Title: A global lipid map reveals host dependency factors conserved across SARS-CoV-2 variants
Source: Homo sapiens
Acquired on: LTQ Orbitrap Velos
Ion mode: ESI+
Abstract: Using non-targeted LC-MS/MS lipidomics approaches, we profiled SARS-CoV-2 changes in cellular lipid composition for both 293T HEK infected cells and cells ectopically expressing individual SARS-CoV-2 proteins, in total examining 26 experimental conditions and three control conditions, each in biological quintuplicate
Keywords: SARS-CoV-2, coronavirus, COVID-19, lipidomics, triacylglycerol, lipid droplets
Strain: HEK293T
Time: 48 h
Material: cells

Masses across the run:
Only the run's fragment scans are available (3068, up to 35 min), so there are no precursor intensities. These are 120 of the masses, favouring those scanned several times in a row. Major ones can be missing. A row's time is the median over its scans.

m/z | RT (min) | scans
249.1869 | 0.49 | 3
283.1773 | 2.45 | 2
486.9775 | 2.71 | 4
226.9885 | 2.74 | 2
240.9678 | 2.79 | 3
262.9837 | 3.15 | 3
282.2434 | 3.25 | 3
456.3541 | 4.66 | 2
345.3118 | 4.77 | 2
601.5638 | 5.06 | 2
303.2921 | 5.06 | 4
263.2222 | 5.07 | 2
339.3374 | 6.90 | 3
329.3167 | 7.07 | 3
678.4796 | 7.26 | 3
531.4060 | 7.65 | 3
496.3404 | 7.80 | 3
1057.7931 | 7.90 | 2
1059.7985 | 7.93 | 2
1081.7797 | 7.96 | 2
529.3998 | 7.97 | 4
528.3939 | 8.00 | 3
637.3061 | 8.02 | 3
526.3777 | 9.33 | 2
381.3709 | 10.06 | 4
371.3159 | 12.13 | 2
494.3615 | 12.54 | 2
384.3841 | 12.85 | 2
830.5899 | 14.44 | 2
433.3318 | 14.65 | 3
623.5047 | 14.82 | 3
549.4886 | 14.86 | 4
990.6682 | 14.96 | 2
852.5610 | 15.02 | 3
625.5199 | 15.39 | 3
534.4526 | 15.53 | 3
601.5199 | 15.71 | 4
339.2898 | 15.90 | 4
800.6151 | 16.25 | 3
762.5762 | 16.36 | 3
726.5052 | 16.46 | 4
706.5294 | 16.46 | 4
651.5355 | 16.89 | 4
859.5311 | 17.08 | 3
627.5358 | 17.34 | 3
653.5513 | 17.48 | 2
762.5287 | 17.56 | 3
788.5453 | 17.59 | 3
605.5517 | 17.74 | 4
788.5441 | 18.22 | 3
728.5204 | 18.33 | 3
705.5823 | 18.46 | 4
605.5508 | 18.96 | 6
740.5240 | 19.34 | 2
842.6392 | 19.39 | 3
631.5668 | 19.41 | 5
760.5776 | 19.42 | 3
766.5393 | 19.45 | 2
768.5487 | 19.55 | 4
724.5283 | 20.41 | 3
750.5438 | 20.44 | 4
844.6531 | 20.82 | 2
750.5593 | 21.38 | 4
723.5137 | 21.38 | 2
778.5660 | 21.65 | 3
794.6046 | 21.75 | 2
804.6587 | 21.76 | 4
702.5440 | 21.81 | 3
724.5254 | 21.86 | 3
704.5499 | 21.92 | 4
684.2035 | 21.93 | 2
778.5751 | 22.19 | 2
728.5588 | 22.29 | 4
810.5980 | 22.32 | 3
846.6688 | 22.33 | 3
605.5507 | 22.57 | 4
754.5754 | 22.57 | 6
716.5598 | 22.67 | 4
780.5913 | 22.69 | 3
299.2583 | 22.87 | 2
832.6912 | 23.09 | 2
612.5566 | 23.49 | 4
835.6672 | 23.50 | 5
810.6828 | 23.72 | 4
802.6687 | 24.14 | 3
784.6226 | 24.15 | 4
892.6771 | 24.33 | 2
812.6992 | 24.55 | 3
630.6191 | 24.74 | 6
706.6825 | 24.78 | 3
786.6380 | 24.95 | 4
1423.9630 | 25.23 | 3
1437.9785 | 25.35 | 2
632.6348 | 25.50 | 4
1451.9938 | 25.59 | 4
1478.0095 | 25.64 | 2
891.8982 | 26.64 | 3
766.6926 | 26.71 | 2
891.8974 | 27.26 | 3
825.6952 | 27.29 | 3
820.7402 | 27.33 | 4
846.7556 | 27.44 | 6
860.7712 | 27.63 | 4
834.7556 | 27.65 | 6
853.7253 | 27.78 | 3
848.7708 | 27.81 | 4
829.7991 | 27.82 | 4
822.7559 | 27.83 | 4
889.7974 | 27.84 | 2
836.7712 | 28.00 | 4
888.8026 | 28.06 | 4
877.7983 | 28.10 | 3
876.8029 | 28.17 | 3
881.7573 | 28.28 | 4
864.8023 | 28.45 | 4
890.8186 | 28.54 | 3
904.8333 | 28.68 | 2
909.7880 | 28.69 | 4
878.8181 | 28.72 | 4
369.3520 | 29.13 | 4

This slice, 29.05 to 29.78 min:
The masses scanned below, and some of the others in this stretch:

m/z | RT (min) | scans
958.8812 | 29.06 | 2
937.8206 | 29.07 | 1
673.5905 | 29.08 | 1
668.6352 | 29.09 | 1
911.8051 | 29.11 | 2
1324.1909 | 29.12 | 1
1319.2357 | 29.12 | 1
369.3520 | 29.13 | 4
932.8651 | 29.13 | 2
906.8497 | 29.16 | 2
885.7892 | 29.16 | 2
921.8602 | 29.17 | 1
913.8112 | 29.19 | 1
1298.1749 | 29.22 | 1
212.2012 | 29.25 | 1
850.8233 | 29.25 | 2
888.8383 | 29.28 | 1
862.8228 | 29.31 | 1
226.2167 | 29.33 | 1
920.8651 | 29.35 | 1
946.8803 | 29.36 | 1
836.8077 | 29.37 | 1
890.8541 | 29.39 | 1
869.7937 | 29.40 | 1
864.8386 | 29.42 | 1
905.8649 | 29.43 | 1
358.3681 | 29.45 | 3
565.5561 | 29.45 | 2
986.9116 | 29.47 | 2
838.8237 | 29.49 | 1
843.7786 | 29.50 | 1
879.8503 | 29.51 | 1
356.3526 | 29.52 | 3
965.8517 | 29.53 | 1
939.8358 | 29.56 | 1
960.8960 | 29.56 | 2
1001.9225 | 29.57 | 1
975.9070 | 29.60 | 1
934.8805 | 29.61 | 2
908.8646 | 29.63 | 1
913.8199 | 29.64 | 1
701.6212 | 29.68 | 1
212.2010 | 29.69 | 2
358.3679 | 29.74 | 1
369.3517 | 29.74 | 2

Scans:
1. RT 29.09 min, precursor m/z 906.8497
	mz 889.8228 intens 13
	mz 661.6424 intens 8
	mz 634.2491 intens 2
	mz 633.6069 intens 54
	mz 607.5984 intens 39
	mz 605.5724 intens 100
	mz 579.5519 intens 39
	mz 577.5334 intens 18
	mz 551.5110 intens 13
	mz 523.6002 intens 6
Neutral losses: NH3 to 889.8228. Composition C57H112NO6+; not identified further.

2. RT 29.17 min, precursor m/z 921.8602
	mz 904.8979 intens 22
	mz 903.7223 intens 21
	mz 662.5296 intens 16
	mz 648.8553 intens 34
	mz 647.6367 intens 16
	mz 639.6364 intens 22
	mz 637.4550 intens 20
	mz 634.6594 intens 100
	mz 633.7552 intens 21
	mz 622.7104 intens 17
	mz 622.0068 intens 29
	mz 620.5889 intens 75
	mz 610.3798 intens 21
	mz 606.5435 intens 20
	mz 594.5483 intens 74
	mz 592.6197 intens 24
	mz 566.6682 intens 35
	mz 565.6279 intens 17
Ion formula probably C57H113N2O6+. Another ion of the same compound would help confirm this.

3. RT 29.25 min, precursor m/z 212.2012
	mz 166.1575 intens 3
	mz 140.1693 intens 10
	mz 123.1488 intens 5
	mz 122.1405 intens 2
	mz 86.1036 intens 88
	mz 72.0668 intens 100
Ion formula probably C13H26NO+. Much of the strong signal is not assigned to this ion.

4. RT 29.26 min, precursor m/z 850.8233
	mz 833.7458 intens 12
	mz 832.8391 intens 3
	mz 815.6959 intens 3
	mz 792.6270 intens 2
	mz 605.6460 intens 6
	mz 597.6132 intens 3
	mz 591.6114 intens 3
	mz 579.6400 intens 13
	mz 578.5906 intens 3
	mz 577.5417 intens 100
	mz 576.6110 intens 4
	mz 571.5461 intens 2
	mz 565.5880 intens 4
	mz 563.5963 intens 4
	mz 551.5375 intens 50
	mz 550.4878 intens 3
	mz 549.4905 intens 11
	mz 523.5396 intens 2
Ion formula probably C54H108NO5+. Confidence 0.89.

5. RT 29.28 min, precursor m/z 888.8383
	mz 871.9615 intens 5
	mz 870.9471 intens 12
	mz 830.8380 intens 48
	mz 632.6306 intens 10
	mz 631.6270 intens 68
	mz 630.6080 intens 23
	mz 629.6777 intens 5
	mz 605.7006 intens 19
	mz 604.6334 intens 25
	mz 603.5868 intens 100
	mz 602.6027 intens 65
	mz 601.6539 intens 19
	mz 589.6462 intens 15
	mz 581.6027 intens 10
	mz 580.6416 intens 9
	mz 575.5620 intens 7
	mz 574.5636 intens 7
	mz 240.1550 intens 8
Assigned product ions: 581.6027 C42H77+, 580.6416 C39H82NO+. Ion formula probably C57H110NO5+.

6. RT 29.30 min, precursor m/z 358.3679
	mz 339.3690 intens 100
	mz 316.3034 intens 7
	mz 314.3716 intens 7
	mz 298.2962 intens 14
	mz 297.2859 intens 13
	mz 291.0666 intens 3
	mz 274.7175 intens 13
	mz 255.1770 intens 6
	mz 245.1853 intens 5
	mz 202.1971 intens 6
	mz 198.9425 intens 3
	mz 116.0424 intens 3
Ion formula probably C22H48NO2+.

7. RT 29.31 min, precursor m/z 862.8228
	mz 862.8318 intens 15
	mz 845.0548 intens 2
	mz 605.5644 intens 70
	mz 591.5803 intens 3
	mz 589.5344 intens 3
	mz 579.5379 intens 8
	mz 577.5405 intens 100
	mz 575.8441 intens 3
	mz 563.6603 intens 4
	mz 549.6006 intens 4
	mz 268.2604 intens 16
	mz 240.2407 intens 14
Ion formula probably C55H108NO5+. This scan alone may not settle the call.

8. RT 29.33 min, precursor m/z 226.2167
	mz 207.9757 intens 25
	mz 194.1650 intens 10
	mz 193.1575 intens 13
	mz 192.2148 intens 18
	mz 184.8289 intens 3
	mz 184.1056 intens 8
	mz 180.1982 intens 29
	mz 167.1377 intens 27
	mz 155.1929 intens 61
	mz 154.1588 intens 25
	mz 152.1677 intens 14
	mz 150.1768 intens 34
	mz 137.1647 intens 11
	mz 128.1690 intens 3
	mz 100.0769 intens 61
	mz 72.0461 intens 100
Ion formula probably C14H28NO+. This scan alone may not settle the call. Much of the strong signal is not assigned to this ion.

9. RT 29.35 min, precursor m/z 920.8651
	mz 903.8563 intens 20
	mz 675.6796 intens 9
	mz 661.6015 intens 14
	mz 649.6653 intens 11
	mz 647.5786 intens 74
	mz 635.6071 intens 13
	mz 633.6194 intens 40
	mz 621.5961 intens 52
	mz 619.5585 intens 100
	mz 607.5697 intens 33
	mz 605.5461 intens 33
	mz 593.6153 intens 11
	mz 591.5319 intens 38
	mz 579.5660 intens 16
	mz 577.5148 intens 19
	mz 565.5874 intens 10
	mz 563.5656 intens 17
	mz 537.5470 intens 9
Composition C58H114NO6+; not identified further.

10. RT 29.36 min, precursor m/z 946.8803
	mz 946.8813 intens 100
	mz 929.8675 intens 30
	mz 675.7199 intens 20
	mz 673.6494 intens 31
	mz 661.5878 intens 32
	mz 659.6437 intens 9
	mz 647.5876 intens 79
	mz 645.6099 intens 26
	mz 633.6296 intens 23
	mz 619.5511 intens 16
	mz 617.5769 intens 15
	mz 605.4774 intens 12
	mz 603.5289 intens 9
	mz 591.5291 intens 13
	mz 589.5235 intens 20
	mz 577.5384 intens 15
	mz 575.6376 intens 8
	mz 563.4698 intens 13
Peaks explained: 673.6494 C45H85O3+, 563.4698 C35H63O5+. Composition C60H116NO6+; not identified further.

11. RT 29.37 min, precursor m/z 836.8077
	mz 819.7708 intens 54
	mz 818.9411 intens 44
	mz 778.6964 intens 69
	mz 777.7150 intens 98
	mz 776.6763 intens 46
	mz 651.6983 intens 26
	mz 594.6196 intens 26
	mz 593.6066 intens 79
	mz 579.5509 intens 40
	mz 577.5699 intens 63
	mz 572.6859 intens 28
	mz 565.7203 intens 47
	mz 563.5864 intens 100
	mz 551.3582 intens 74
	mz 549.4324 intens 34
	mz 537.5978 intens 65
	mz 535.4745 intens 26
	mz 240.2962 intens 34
Ion formula probably C53H106NO5+. This scan alone may not settle the call.

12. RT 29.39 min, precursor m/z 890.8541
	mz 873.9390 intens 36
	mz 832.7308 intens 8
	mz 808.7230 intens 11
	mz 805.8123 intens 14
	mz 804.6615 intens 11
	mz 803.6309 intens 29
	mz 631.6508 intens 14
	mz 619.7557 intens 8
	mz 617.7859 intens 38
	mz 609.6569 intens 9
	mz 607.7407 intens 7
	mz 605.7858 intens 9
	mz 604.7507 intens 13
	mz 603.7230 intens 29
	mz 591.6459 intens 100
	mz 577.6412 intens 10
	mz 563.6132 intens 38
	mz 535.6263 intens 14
Assigned product ions: 591.6459 C41H83O+, 563.6132 C39H79O+. Ion formula probably C57H112NO5+.

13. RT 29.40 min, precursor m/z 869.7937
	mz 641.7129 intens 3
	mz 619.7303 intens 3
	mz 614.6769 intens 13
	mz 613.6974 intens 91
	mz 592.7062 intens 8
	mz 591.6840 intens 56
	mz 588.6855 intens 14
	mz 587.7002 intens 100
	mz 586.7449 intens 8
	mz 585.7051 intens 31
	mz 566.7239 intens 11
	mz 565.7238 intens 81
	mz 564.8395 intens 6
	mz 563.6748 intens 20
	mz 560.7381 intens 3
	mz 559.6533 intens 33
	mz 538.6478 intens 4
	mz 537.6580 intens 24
Ion formula probably C55H106NaO5+. Another ion of the same compound would help confirm this.

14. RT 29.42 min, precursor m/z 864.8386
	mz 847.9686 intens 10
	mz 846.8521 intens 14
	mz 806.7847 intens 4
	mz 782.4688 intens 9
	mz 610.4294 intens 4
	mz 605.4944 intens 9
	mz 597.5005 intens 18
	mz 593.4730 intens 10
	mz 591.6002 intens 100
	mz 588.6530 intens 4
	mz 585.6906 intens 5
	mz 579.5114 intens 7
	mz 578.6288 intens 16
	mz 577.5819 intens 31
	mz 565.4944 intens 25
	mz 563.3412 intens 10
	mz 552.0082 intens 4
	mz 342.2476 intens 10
Ion formula probably C55H110NO5+. This scan alone may not settle the call.

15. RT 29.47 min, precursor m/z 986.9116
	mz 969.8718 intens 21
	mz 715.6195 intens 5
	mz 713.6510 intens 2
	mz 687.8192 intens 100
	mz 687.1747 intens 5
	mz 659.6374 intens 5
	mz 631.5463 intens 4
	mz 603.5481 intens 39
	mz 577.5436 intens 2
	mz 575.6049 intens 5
Ion formula probably C63H120NO6+.

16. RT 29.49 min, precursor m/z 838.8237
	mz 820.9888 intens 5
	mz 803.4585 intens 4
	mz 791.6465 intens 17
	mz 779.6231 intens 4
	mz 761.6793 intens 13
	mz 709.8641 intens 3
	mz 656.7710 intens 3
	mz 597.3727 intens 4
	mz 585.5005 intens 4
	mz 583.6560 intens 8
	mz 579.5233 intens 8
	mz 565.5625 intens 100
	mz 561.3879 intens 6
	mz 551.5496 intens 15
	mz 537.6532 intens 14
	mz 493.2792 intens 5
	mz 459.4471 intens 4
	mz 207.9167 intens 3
Ion formula probably C53H108NO5+. This scan alone may not settle the call.

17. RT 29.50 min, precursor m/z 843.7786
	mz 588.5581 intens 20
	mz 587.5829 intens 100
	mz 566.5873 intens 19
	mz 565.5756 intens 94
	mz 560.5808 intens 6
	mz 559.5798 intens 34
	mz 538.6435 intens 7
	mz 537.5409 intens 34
Ion formula probably C53H104NaO5+. Another ion of the same compound would help confirm this.

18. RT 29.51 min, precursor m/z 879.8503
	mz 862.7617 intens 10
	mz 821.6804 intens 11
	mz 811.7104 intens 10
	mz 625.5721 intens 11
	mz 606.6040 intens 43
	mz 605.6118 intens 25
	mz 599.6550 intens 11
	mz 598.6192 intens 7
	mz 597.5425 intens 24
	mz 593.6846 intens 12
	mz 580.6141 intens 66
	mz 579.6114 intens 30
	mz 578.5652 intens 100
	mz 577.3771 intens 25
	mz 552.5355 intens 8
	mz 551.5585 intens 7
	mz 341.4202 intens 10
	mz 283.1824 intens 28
Ion formula probably C55H111N2O5+. Another ion of the same compound would help confirm this.

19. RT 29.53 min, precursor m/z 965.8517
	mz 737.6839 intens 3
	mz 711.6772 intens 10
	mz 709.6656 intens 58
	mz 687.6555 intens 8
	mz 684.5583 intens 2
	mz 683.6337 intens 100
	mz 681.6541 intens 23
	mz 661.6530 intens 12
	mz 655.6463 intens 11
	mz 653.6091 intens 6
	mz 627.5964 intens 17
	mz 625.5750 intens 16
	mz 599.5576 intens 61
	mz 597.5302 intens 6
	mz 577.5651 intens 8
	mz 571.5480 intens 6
Ion formula probably C61H114NaO6+. This scan alone may not settle the call.

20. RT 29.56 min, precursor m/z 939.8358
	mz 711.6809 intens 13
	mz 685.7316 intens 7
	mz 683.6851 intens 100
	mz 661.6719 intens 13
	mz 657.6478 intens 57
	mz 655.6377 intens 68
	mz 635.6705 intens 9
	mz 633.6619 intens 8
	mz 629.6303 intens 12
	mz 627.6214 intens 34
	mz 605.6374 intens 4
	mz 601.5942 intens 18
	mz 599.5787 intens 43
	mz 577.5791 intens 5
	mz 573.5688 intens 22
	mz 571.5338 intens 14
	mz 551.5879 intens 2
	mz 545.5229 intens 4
Ion formula probably C59H112NaO6+. This scan alone may not settle the call.

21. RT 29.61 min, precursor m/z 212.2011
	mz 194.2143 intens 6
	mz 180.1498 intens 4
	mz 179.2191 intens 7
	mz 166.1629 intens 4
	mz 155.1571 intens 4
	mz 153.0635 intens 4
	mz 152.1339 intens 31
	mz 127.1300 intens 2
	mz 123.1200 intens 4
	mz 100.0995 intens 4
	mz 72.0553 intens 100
Ion formula probably C13H26NO+. Much of the strong signal is not assigned to this ion.

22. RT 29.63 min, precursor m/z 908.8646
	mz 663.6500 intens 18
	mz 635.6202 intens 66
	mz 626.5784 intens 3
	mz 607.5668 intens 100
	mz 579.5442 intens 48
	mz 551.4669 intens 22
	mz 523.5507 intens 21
Composition C57H114NO6+; not identified further. This scan alone may not settle the call. Confidence 0.98.

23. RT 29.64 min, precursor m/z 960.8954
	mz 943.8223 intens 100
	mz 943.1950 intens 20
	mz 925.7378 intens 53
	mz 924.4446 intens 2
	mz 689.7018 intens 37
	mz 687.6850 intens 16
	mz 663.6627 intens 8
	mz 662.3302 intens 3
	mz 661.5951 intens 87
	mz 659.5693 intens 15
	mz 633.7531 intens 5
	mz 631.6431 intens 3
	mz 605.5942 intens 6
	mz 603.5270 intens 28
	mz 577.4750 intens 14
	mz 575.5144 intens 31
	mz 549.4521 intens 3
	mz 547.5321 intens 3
Composition C61H118NO6+; not identified further.

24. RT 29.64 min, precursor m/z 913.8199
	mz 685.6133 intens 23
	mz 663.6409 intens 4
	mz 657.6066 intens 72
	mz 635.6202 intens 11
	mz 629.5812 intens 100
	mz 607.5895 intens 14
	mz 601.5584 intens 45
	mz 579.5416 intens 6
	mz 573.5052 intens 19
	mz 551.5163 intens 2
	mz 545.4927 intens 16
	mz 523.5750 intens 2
Composition C57H110NaO6+; not identified further. This scan alone may not settle the call.

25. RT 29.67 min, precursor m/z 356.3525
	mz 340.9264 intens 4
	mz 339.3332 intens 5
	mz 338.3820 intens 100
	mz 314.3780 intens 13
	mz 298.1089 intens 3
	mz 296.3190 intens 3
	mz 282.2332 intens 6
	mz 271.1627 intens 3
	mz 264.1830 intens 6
Composition C22H46NO2+; not identified further. Much of the strong signal is not assigned to this ion.

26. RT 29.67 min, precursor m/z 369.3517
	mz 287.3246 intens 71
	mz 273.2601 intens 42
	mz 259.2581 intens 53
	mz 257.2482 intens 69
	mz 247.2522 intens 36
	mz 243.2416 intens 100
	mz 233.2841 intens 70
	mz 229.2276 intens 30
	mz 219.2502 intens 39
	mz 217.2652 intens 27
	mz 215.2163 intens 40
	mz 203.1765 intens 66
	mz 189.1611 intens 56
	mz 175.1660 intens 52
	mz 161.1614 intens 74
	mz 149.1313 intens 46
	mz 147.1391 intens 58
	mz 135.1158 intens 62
Composition C27H45+; not identified further. This scan alone may not settle the call. Much of the strong signal is not assigned to this ion.

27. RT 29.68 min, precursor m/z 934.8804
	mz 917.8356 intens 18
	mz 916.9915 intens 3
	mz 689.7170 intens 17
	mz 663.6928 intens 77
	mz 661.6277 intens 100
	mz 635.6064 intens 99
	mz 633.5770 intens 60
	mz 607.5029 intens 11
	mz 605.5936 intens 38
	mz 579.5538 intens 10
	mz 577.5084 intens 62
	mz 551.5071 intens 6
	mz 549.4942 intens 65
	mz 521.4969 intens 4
Composition C59H116NO6+; not identified further.

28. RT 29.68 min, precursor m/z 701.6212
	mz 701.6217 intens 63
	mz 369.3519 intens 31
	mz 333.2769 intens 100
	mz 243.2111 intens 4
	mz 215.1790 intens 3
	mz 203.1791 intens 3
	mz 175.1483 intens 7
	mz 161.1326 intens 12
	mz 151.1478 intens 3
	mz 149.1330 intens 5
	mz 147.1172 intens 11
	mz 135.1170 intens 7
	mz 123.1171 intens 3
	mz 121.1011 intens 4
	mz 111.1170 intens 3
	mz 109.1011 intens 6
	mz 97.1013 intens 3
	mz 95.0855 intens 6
Assigned ions: 369.3519 C27H45+, 333.2769 C20H38NaO2+. A weak lead: CE 20:1, C47H82O2, [M+Na]+. Confidence 0.57.

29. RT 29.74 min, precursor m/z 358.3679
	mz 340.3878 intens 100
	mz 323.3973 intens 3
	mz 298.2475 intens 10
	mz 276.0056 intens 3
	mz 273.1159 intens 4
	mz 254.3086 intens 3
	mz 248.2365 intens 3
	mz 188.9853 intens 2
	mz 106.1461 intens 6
Ion formula probably C22H48NO2+.

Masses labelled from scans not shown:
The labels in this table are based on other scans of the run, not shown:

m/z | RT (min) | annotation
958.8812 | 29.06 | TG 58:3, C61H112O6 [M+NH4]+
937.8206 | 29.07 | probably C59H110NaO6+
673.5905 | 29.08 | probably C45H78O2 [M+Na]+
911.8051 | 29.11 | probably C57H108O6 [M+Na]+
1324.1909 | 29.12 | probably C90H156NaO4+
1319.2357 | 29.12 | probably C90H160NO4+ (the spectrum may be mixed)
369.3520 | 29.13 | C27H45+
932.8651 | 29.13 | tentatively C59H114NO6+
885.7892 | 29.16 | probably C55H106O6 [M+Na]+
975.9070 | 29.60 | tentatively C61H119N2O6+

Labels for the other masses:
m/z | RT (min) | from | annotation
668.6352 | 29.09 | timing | probably [M+NH4]+ of the molecule that gives 673.5905 (C45H78O2)
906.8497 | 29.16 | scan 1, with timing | probably [M+NH4]+ of the molecule that gives 911.8051 (C57H108O6)
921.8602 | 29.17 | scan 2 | tentatively C57H113N2O6+
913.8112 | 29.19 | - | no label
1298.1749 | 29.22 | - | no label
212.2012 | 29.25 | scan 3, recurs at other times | tentatively C13H26NO+ (the spectrum may be mixed) (perhaps background, or a peak's tail)
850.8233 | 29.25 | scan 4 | tentatively C54H108NO5+
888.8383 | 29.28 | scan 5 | tentatively C57H110NO5+
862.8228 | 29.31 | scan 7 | tentatively C55H108NO5+
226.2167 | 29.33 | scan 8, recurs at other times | tentatively C14H28NO+ (the spectrum may be mixed) (perhaps background, or a peak's tail)
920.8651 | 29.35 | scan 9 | probably C58H114NO6+
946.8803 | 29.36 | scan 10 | probably C60H116NO6+
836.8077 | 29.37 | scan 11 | tentatively C53H106NO5+
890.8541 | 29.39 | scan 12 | tentatively C57H112NO5+
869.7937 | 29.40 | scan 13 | tentatively C55H106NaO5+
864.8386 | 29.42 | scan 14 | tentatively C55H110NO5+
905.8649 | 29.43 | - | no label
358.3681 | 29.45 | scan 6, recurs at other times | tentatively C22H48NO2+ (perhaps background, or a peak's tail)
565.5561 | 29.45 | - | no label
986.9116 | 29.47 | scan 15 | tentatively C63H120NO6+
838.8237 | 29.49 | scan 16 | tentatively C53H108NO5+
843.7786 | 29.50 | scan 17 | tentatively C53H104NaO5+
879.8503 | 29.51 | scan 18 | tentatively C55H111N2O5+
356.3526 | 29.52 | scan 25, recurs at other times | probably C22H46NO2+ (the spectrum may be mixed) (perhaps background, or a peak's tail)
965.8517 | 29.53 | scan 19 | tentatively C61H114NaO6+
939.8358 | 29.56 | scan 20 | tentatively C59H112NaO6+
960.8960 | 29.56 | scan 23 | probably C61H118NO6+
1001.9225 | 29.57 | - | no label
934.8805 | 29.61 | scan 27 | probably C59H116NO6+
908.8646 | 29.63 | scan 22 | probably C57H114NO6+
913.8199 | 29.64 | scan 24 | probably C57H110NaO6+
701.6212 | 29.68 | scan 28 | tentatively CE 20:1, C47H82O2 [M+Na]+
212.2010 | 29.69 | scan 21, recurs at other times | tentatively C13H26NO+ (the spectrum may be mixed) (perhaps background, or a peak's tail)
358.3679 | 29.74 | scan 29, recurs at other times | tentatively C22H48NO2+ (perhaps background, or a peak's tail)
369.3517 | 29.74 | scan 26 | probably C27H45+ (the spectrum may be mixed)

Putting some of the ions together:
- At 29.08 min, 2 masses probably come from one molecule, C45H78O2: 673.5905 [M+Na]+ and 668.6352 [M+NH4]+.
- At 29.11 min, 2 masses probably come from one molecule, C57H108O6: 911.8051 [M+Na]+ and 906.8497 [M+NH4]+.